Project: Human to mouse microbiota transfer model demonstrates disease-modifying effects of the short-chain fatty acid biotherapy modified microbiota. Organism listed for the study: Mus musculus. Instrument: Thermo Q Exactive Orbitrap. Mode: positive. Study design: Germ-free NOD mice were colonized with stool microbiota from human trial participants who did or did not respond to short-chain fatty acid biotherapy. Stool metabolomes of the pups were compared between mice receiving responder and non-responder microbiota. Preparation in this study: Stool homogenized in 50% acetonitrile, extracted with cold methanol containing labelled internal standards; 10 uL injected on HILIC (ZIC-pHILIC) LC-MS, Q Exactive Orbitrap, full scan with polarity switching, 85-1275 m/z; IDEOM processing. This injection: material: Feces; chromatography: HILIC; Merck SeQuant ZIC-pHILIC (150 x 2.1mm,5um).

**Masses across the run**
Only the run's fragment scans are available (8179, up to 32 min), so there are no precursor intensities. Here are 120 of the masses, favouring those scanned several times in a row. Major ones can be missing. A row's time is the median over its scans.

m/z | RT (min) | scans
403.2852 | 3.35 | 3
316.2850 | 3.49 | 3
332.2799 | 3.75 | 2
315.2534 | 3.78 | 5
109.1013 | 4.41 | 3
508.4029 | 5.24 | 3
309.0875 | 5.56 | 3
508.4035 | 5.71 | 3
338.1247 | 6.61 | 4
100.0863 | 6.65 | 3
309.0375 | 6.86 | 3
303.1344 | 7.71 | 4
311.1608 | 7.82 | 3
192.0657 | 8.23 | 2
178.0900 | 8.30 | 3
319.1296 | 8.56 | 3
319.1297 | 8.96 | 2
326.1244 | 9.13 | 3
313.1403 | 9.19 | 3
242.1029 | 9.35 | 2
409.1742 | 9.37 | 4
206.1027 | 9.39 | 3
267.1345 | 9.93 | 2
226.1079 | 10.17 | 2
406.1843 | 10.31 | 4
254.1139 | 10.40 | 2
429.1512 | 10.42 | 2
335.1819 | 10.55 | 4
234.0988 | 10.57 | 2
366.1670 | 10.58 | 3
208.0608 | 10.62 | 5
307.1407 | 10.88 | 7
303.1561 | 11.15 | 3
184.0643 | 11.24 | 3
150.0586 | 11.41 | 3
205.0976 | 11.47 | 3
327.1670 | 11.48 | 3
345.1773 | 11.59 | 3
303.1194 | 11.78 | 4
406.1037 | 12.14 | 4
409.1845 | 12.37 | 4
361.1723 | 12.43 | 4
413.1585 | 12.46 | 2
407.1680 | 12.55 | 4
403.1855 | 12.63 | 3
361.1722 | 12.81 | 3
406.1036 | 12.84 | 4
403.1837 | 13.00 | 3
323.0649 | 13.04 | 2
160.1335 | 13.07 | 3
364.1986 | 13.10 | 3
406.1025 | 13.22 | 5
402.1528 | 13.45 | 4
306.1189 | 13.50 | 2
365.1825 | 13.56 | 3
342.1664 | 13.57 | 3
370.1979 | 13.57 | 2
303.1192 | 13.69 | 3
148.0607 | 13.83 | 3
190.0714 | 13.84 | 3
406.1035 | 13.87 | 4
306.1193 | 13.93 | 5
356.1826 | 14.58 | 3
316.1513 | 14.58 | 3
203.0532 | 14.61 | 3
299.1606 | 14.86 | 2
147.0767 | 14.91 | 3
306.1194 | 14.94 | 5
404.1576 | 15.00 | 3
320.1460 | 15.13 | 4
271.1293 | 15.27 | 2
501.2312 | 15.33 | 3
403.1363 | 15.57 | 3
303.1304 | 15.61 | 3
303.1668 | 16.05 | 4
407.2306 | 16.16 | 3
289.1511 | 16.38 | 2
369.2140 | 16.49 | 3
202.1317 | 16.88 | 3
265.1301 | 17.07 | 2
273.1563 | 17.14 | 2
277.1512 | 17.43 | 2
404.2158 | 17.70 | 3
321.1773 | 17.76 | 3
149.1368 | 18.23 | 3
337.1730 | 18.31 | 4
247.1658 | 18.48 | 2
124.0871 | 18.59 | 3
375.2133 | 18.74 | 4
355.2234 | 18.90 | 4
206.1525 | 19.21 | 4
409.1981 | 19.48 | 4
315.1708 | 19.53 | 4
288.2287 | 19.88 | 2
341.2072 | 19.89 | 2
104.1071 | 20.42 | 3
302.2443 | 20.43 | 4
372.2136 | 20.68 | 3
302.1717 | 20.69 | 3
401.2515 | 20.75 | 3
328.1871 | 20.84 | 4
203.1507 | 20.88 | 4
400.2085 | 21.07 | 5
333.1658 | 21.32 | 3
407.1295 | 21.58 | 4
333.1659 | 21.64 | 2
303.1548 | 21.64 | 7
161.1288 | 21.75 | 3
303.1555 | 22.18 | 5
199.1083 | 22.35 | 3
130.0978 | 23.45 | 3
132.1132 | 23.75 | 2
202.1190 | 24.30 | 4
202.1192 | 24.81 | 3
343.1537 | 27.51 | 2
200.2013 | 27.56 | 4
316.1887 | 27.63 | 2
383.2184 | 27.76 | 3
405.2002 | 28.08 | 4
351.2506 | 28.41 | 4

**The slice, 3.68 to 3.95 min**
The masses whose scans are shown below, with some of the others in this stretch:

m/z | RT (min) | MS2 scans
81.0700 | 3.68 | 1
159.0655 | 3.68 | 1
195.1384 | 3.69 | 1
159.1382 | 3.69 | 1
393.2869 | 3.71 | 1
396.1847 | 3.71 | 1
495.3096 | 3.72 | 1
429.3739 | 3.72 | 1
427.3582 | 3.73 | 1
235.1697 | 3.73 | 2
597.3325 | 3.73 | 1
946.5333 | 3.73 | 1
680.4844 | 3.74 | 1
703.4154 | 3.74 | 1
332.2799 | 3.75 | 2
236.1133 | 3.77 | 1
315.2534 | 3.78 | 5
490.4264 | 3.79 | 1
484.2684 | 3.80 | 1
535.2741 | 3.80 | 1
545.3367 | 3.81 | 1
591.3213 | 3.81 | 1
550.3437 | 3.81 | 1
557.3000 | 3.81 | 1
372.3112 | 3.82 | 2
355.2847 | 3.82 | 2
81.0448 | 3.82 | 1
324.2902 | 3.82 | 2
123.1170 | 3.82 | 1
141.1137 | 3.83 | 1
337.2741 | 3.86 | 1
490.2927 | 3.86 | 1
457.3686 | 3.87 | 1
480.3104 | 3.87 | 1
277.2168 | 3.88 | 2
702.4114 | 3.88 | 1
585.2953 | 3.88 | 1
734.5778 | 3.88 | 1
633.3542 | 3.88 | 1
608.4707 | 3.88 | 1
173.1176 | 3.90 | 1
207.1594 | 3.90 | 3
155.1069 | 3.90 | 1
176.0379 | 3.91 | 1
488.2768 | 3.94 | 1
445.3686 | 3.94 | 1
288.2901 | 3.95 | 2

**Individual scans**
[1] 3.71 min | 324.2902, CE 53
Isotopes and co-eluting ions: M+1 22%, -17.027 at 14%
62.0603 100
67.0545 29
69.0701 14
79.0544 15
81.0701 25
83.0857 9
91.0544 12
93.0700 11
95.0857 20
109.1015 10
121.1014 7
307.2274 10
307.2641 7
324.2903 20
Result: Lipid NAE 18:2 (C20H37NO2, [M+H]+); chains and positions are not fixed. Confidence 0.93.
Peak formulas, by exact mass: 324.2903 C20H38NO2+ precursor | 307.2641 C20H35O2+ (loss of NH3) | 121.1014 C9H13+ | 109.1015 C8H13+ | 95.0857 C7H11+ | 93.0700 C7H9+ | 91.0544 C7H7+ | 83.0857 C6H11+ | 81.0701 C6H9+ | 79.0544 C6H7+ | 69.0701 C5H9+ | 67.0545 C5H7+ | 62.0603 C2H8NO+

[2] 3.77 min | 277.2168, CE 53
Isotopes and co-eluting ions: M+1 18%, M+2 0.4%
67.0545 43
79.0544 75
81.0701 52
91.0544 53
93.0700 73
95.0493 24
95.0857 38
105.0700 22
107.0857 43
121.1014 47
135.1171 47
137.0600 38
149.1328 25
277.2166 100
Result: Ion formula C18H29O2+; adduct and structure open. Confidence 1.00.
Peak formulas, by exact mass: 277.2166 C18H29O2+ precursor | 149.1328 C11H17+ | 137.0600 C8H9O2+ | 135.1171 C10H15+ | 121.1014 C9H13+ | 107.0857 C8H11+ | 105.0700 C8H9+ | 95.0857 C7H11+ | 95.0493 C6H7O+ | 93.0700 C7H9+ | 91.0544 C7H7+ | 81.0701 C6H9+ | 79.0544 C6H7+ | 67.0545 C5H7+

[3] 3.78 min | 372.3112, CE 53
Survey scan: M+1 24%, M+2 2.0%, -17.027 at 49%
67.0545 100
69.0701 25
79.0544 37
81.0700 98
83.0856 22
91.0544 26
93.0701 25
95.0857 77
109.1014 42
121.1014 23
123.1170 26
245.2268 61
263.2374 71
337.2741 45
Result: Tentatively the lipid MG 18:2 (C21H38O4, [M+NH4]+). Confidence 0.52.
Peak formulas, by exact mass: 337.2741 C21H37O3+ (loss of H2O + NH3) | 263.2374 C18H31O+ | 245.2268 C18H29+ | 123.1170 C9H15+ | 121.1014 C9H13+ | 109.1014 C8H13+ | 95.0857 C7H11+ | 93.0701 C7H9+ | 91.0544 C7H7+ | 83.0856 C6H11+ | 81.0700 C6H9+ | 79.0544 C6H7+ | 69.0701 C5H9+ | 67.0545 C5H7+

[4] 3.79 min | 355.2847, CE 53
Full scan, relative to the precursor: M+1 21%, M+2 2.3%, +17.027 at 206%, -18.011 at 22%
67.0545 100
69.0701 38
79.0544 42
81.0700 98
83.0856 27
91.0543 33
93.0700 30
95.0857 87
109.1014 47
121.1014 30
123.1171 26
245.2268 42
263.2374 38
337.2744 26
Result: Likely formula C21H38O4 ([M+H]+, ion C21H39O4+). Confidence 0.96.
Peak formulas, by exact mass: 337.2744 C21H37O3+ (loss of H2O) | 263.2374 C18H31O+ (loss of C3H8O3) | 245.2268 C18H29+ | 123.1171 C9H15+ | 121.1014 C9H13+ | 109.1014 C8H13+ | 95.0857 C7H11+ | 93.0700 C7H9+ | 91.0543 C7H7+ | 83.0856 C6H11+ | 81.0700 C6H9+ | 79.0544 C6H7+ | 69.0701 C5H9+ | 67.0545 C5H7+

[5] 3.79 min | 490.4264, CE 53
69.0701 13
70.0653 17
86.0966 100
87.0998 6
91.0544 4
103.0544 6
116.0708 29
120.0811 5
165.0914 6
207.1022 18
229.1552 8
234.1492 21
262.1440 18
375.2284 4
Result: Ion formula C31H56NO3+; adduct and structure open. Confidence 0.99.
Peak formulas, by exact mass: 234.1492 C14H20NO2+ | 207.1022 C12H15O3+ | 165.0914 C10H13O2+ | 103.0544 C8H7+ | 91.0544 C7H7+ | 69.0701 C5H9+

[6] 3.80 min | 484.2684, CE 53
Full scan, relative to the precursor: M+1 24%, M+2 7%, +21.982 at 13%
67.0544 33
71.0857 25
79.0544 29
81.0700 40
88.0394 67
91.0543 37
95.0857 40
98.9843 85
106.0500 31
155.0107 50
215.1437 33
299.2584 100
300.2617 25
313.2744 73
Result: Tentatively the lipid LPS 15:0 (C21H42NO9P, [M+H]+). Confidence 0.56.
Peak formulas, by exact mass: 313.2744 C19H37O3+ | 299.2584 C18H35O3+ | 215.1437 C15H19O+ | 155.0107 C3H8O5P+ | 106.0500 C3H8NO3+ | 98.9843 H4O4P+ | 95.0857 C7H11+ | 91.0543 C7H7+ | 88.0394 C3H6NO2+ | 81.0700 C6H9+ | 79.0544 C6H7+ | 71.0857 C5H11+ | 67.0544 C5H7+

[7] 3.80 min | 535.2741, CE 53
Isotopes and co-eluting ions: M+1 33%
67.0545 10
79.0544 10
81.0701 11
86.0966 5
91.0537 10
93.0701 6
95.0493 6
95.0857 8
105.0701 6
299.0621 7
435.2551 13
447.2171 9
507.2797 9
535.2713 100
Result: Best ion formula, uncertain: C21H39N6O10+. This spectrum alone may not be enough to confirm it. Confidence 0.69.
Peak formulas, by exact mass: 535.2713 C21H39N6O10+ precursor | 507.2797 C20H39N6O9+ (loss of CO) | 105.0701 C8H9+ | 95.0857 C7H11+ | 95.0493 C6H7O+ | 93.0701 C7H9+ | 91.0537 C7H7+ | 86.0966 C5H12N+ | 81.0701 C6H9+ | 79.0544 C6H7+ | 67.0545 C5H7+

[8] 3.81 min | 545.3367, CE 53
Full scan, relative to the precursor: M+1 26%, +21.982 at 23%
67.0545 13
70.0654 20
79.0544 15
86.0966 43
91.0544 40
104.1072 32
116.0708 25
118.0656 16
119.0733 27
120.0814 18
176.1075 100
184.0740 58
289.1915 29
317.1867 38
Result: By mass alone: 120.0814 C8H10N+, 118.0656 C8H8N+, 116.0708 C5H10NO2+, 104.1072 C5H14NO+, 91.0544 C7H7+, 86.0966 C5H12N+, 79.0544 C6H7+, 70.0654 C4H8N+, 67.0545 C5H7+. Often a marker: 120.0814 (phenylalanine immonium), 104.1072 (choline), 91.0544 (benzyl or tropylium); isomers are possible. No formula scored well. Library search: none.

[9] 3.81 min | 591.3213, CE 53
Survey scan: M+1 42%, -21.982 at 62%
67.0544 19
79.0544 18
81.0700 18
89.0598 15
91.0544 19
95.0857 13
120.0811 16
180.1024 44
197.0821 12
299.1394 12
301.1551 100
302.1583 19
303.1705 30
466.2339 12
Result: By mass alone: 120.0811 C8H10N+, 95.0857 C7H11+, 91.0544 C7H7+, 89.0598 C4H9O2+, 81.0700 C6H9+, 79.0544 C6H7+, 67.0544 C5H7+. Often a marker: 120.0811 (phenylalanine immonium), 91.0544 (benzyl or tropylium); isomers are possible. No formula scored well. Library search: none.

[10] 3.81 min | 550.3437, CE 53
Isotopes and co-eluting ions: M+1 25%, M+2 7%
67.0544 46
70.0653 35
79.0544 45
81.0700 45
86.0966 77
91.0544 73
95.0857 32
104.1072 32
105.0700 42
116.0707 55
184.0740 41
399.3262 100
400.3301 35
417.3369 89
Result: By mass alone: 116.0707 C5H10NO2+, 105.0700 C8H9+, 104.1072 C5H14NO+, 95.0857 C7H11+, 91.0544 C7H7+, 86.0966 C5H12N+, 81.0700 C6H9+, 79.0544 C6H7+, 70.0653 C4H8N+, 67.0544 C5H7+. Often a marker: 104.1072 (choline), 91.0544 (benzyl or tropylium), 70.0653 (proline immonium); isomers are possible. No formula scored well. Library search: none.

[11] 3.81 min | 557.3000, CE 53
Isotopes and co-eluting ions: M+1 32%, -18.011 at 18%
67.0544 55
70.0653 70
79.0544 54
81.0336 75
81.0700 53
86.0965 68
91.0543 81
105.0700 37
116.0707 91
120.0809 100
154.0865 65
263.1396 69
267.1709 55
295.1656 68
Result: By mass alone: 154.0865 C8H12NO2+, 120.0809 C8H10N+, 116.0707 C5H10NO2+, 105.0700 C8H9+, 91.0543 C7H7+, 86.0965 C5H12N+, 81.0700 C6H9+, 81.0336 C5H5O+, 79.0544 C6H7+, 70.0653 C4H8N+, 67.0544 C5H7+. Often a marker: 120.0809 (phenylalanine immonium), 91.0543 (benzyl or tropylium), 86.0965 (leucine or isoleucine immonium); isomers are possible. Ranked ion formulas (unconfirmed): C27H46N2O8P+, score 0.11. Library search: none.

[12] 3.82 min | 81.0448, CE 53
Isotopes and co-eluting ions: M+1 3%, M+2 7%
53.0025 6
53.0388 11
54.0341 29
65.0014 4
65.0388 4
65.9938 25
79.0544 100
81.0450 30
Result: Likely formula C4H4N2 ([M+H]+, ion C4H5N2+).

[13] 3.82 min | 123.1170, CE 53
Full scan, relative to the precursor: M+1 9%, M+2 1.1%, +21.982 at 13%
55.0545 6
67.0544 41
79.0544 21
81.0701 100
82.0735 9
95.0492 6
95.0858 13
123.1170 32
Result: Ion formula C9H15+; adduct and structure open. Confidence 1.00.
Peak formulas, by exact mass: 123.1170 C9H15+ precursor | 95.0858 C7H11+ (loss of C2H4) | 81.0701 C6H9+ (loss of C3H6) | 79.0544 C6H7+ (loss of C3H8) | 67.0544 C5H7+ (loss of C4H8) | 55.0545 C4H7+ (loss of C5H8)

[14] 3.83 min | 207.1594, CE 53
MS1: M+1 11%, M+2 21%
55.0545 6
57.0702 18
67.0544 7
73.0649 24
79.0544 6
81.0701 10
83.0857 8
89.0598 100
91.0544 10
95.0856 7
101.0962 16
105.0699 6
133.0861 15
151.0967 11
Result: [M+H]+ of C10H22O4; best candidate, uncertain: Triethylene glycol monobutyl ether, CCCCOCCOCCOCCO. Confidence 0.68. Class: Organooxygen compounds.
Peak formulas, by exact mass: 151.0967 C6H15O4+ (loss of C4H8) | 133.0861 C6H13O3+ (loss of C4H10O) | 105.0699 C8H9+ | 101.0962 C6H13O+ | 95.0856 C7H11+ | 91.0544 C7H7+ | 89.0598 C4H9O2+ | 83.0857 C6H11+ | 81.0701 C6H9+ | 79.0544 C6H7+ | 73.0649 C4H9O+ | 67.0544 C5H7+ | 57.0702 C4H9+ | 55.0545 C4H7+
Possible structures for C10H22O4 [M+H]+ (probability): Triethylene glycol monobutyl ether, CCCCOCCOCCOCCO 68% | other 32%

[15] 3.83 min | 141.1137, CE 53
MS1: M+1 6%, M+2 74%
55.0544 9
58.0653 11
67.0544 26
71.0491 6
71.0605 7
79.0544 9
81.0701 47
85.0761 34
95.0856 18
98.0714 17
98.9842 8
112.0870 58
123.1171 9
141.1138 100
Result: Likely formula C6H12N4 ([M+H]+, ion C6H13N4+). Confidence 0.93.
Peak formulas, by exact mass: 141.1138 C6H13N4+ precursor | 112.0870 C5H10N3+ (loss of CH3N) | 98.0714 C4H8N3+ (loss of C2H5N) | 85.0761 C4H9N2+ (loss of C2H4N2) | 71.0605 C3H7N2+ (loss of C3H6N2) | 58.0653 C3H8N+ (loss of C3H5N3) | 55.0544 C4H7+ (loss of C2H6N4)

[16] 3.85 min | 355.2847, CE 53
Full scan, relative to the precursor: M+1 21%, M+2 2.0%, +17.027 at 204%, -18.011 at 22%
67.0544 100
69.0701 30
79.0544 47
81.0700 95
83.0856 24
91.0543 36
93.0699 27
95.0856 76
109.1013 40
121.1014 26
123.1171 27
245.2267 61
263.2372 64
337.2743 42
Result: Likely formula C21H38O4 ([M+H]+, ion C21H39O4+). Confidence 0.96.
Peak formulas, by exact mass: 337.2743 C21H37O3+ (loss of H2O) | 263.2372 C18H31O+ (loss of C3H8O3) | 245.2267 C18H29+ | 123.1171 C9H15+ | 121.1014 C9H13+ | 109.1013 C8H13+ | 95.0856 C7H11+ | 93.0699 C7H9+ | 91.0543 C7H7+ | 83.0856 C6H11+ | 81.0700 C6H9+ | 79.0544 C6H7+ | 69.0701 C5H9+ | 67.0544 C5H7+

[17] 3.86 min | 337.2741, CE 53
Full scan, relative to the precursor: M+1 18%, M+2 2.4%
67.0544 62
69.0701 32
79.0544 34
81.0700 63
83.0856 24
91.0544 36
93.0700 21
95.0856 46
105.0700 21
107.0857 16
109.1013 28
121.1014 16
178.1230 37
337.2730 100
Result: Tentatively the lipid MG 18:2 (C21H38O4, [M+H-H2O]+). Confidence 0.68.
Peak formulas, by exact mass: 337.2730 C21H37O3+ precursor | 121.1014 C9H13+ | 109.1013 C8H13+ | 107.0857 C8H11+ | 105.0700 C8H9+ | 95.0856 C7H11+ | 93.0700 C7H9+ | 91.0544 C7H7+ | 83.0856 C6H11+ | 81.0700 C6H9+ | 79.0544 C6H7+ | 69.0701 C5H9+ | 67.0544 C5H7+

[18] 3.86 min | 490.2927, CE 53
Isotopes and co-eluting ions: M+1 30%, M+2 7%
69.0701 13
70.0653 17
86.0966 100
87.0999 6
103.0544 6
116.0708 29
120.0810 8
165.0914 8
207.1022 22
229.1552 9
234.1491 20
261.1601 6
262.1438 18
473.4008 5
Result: Likely formula C26H39N3O6 ([M+H]+, ion C26H40N3O6+). Confidence 0.82. Class: Carboxylic acids and derivatives.
Peak formulas, by exact mass: 262.1438 C15H20NO3+ | 261.1601 C15H21N2O2+ | 234.1491 C14H20NO2+ | 229.1552 C11H21N2O3+ | 207.1022 C12H15O3+ | 165.0914 C10H13O2+ | 120.0810 C8H10N+ | 116.0708 C5H10NO2+ | 103.0544 C8H7+ | 86.0966 C5H12N+ | 70.0653 C4H8N+ | 69.0701 C5H9+

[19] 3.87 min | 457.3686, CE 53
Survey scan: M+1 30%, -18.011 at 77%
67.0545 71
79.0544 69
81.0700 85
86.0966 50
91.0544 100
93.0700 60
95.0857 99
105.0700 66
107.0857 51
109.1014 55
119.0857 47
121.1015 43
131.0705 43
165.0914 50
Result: By mass alone: 165.0914 C10H13O2+, 131.0705 C6H11O3+, 121.1015 C9H13+, 119.0857 C9H11+, 109.1014 C8H13+, 107.0857 C8H11+, 105.0700 C8H9+, 95.0857 C7H11+, 93.0700 C7H9+, 91.0544 C7H7+, 86.0966 C5H12N+, 81.0700 C6H9+, 79.0544 C6H7+, 67.0545 C5H7+. Often a marker: 91.0544 (benzyl or tropylium), 86.0966 (leucine or isoleucine immonium); isomers are possible. No formula scored well. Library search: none.

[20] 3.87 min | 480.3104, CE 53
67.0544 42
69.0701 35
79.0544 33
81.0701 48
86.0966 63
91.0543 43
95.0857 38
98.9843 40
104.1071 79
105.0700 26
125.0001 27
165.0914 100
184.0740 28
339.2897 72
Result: Ion formula C23H47NO7P+; adduct and structure open. Confidence 0.99. Class: Glycerophospholipids.
Peak formulas, by exact mass: 339.2897 C21H39O3+ | 184.0740 C5H15NO4P+ | 165.0914 C10H13O2+ | 125.0001 C2H6O4P+ | 105.0700 C8H9+ | 104.1071 C5H14NO+ | 98.9843 H4O4P+ | 95.0857 C7H11+ | 91.0543 C7H7+ | 86.0966 C5H12N+ | 81.0701 C6H9+ | 79.0544 C6H7+ | 69.0701 C5H9+ | 67.0544 C5H7+

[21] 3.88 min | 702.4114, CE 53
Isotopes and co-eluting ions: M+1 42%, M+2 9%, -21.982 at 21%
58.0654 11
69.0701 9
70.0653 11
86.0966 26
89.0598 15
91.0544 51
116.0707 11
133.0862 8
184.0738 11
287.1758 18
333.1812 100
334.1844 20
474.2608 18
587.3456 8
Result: Likely formula C36H55N5O9 ([M+H]+, ion C36H56N5O9+). Confidence 0.72. Class: Carboxylic acids and derivatives.
Peak formulas, by exact mass: 587.3456 C31H47N4O7+ | 474.2608 C25H36N3O6+ | 333.1812 C18H25N2O4+ | 287.1758 C17H23N2O2+ | 116.0707 C5H10NO2+ | 91.0544 C7H7+ | 86.0966 C5H12N+ | 70.0653 C4H8N+ | 69.0701 C5H9+ | 58.0654 C3H8N+

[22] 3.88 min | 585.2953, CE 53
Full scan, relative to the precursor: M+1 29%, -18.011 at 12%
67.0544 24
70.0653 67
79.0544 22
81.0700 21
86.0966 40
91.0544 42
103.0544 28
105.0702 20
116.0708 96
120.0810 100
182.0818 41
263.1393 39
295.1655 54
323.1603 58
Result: Best ion formula, uncertain: C30H41N4O8+. Confidence 0.77.
Peak formulas, by exact mass: 323.1603 C16H23N2O5+ | 295.1655 C15H23N2O4+ | 263.1393 C14H19N2O3+ | 182.0818 C9H12NO3+ | 120.0810 C8H10N+ | 116.0708 C5H10NO2+ | 105.0702 C8H9+ | 103.0544 C8H7+ | 91.0544 C7H7+ | 86.0966 C5H12N+ | 81.0700 C6H9+ | 79.0544 C6H7+ | 70.0653 C4H8N+ | 67.0544 C5H7+

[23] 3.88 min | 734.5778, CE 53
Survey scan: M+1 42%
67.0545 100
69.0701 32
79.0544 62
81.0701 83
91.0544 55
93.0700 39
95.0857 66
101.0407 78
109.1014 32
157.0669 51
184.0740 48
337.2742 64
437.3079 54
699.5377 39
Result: By mass alone: 109.1014 C8H13+, 95.0857 C7H11+, 93.0700 C7H9+, 91.0544 C7H7+, 81.0701 C6H9+, 79.0544 C6H7+, 69.0701 C5H9+, 67.0545 C5H7+. Often a marker: 91.0544 (benzyl or tropylium); isomers are possible. No formula scored well. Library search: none.

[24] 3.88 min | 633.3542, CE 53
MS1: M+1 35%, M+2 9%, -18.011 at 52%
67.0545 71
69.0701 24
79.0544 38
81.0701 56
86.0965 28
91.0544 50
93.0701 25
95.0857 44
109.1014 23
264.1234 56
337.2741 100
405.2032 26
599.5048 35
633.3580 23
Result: By mass alone: 109.1014 C8H13+, 95.0857 C7H11+, 93.0701 C7H9+, 91.0544 C7H7+, 86.0965 C5H12N+, 81.0701 C6H9+, 79.0544 C6H7+, 69.0701 C5H9+, 67.0545 C5H7+. Often a marker: 91.0544 (benzyl or tropylium), 86.0965 (leucine or isoleucine immonium); isomers are possible. Ranked ion formulas (unconfirmed): C37H49N2O7+, score 0.39. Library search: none.

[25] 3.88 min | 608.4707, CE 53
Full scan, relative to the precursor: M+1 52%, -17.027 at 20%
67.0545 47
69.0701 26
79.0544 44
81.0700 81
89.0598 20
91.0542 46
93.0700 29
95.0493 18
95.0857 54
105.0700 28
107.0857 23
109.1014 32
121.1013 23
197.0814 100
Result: By mass alone: 121.1013 C9H13+, 109.1014 C8H13+, 107.0857 C8H11+, 105.0700 C8H9+, 95.0857 C7H11+, 95.0493 C6H7O+, 93.0700 C7H9+, 91.0542 C7H7+, 89.0598 C4H9O2+, 81.0700 C6H9+, 79.0544 C6H7+, 69.0701 C5H9+, 67.0545 C5H7+. Often a marker: 91.0542 (benzyl or tropylium), 89.0598 (polyethylene glycol unit); isomers are possible. No formula scored well. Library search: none.

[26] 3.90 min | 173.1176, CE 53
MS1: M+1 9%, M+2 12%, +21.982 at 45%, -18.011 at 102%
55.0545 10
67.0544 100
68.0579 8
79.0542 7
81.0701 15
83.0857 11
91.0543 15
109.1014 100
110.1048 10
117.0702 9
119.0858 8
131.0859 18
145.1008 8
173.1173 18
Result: Ion formula C9H17O3+; adduct and structure open. Confidence 1.00.
Peak formulas, by exact mass: 173.1173 C9H17O3+ precursor | 119.0858 C9H11+ (loss of 3 H2O) | 109.1014 C8H13+ (loss of CH2O2 + H2O) | 91.0543 C7H7+ | 83.0857 C6H11+ (loss of C3H6O3) | 81.0701 C6H9+ (loss of C3H8O3) | 79.0542 C6H7+ | 67.0544 C5H7+ | 55.0545 C4H7+

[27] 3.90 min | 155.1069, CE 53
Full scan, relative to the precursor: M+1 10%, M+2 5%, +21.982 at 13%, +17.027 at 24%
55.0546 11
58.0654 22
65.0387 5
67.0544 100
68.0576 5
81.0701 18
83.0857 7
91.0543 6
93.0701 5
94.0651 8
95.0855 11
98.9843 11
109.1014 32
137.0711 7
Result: Ion formula C9H15O2+; adduct and structure open. This ion alone may not settle the call. Confidence 0.98.
Peak formulas, by exact mass: 109.1014 C8H13+ (loss of CH2O2) | 95.0855 C7H11+ (loss of C2H4O2) | 93.0701 C7H9+ (loss of C2H6O2) | 91.0543 C7H7+ | 83.0857 C6H11+ (loss of C3H4O2) | 81.0701 C6H9+ (loss of C3H6O2) | 67.0544 C5H7+ (loss of C4H8O2) | 65.0387 C5H5+ (loss of C4H10O2) | 55.0546 C4H7+

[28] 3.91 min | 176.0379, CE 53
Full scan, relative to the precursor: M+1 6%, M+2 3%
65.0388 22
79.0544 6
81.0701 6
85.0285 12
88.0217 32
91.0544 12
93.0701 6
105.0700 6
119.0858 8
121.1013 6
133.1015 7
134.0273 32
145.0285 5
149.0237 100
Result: Best ion formula, uncertain: C6H10NO3S+. This spectrum alone may not be enough to confirm it. Much of the strong signal is not assigned to this ion.

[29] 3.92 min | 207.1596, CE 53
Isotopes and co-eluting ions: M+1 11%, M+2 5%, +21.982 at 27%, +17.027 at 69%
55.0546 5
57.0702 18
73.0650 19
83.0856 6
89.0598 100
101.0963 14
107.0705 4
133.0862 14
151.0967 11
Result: Ion formula C10H23O4+; adduct and structure open. Confidence 1.00. Class: Organooxygen compounds.
Peak formulas, by exact mass: 151.0967 C6H15O4+ (loss of C4H8) | 133.0862 C6H13O3+ (loss of C4H10O) | 107.0705 C4H11O3+ | 101.0963 C6H13O+ | 89.0598 C4H9O2+ | 83.0856 C6H11+ | 73.0650 C4H9O+ | 57.0702 C4H9+ | 55.0546 C4H7+

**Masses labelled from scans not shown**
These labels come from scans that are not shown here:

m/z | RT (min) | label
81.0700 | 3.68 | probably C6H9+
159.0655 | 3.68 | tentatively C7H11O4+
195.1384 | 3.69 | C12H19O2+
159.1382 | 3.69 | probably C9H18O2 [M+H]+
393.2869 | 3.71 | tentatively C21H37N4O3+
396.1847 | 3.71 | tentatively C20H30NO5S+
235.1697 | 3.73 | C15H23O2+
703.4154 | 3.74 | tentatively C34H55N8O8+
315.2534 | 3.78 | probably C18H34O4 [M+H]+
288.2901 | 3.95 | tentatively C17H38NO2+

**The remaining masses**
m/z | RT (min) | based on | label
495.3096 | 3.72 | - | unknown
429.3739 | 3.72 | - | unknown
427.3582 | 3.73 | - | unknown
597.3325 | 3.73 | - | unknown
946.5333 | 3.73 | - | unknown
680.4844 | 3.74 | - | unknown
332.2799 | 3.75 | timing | probably [M+NH4]+ of the molecule that gives 315.2534 (C18H34O4)
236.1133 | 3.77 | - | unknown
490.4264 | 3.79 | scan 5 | C31H56NO3+
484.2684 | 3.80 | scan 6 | tentatively LPS 15:0, C21H42NO9P [M+H]+
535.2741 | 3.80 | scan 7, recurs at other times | tentatively C21H39N6O10+ (perhaps background, or a peak's tail)
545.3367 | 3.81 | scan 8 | unknown
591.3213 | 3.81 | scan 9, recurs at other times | unknown (perhaps background, or a peak's tail)
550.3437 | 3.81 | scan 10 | unknown
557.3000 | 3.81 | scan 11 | unknown
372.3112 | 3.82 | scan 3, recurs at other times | tentatively MG 18:2, C21H38O4 [M+NH4]+ (perhaps background, or a peak's tail)
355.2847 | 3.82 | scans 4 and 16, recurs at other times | probably C21H38O4 [M+H]+ (perhaps background, or a peak's tail)
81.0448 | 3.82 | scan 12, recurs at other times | probably C4H4N2 [M+H]+ (perhaps background, or a peak's tail)
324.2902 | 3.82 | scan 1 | NAE 18:2, C20H37NO2 [M+H]+
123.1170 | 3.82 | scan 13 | C9H15+
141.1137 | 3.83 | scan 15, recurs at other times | probably C6H12N4 [M+H]+ (perhaps background, or a peak's tail)
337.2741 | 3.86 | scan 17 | tentatively MG 18:2, C21H38O4 [M+H-H2O]+
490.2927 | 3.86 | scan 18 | probably C26H39N3O6 [M+H]+
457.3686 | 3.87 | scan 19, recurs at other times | unknown (perhaps background, or a peak's tail)
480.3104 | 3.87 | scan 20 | C23H47NO7P+
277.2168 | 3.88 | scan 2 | C18H29O2+
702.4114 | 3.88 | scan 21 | probably C36H55N5O9 [M+H]+
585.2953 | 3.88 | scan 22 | tentatively C30H41N4O8+
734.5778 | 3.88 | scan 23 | unknown
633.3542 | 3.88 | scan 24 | unknown
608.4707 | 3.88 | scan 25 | unknown
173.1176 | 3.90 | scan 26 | C9H17O3+
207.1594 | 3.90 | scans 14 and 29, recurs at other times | tentatively Triethylene glycol monobutyl ether, C10H22O4 [M+H]+, usually a lab contaminant (perhaps background, or a peak's tail)
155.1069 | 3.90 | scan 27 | probably C9H15O2+
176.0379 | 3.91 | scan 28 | tentatively C6H10NO3S+ (the spectrum may be mixed)
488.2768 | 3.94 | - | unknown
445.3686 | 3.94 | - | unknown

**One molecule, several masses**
- At 3.78 min, 2 masses probably come from one molecule, C18H34O4: 315.2534 [M+H]+ and 332.2799 [M+NH4]+.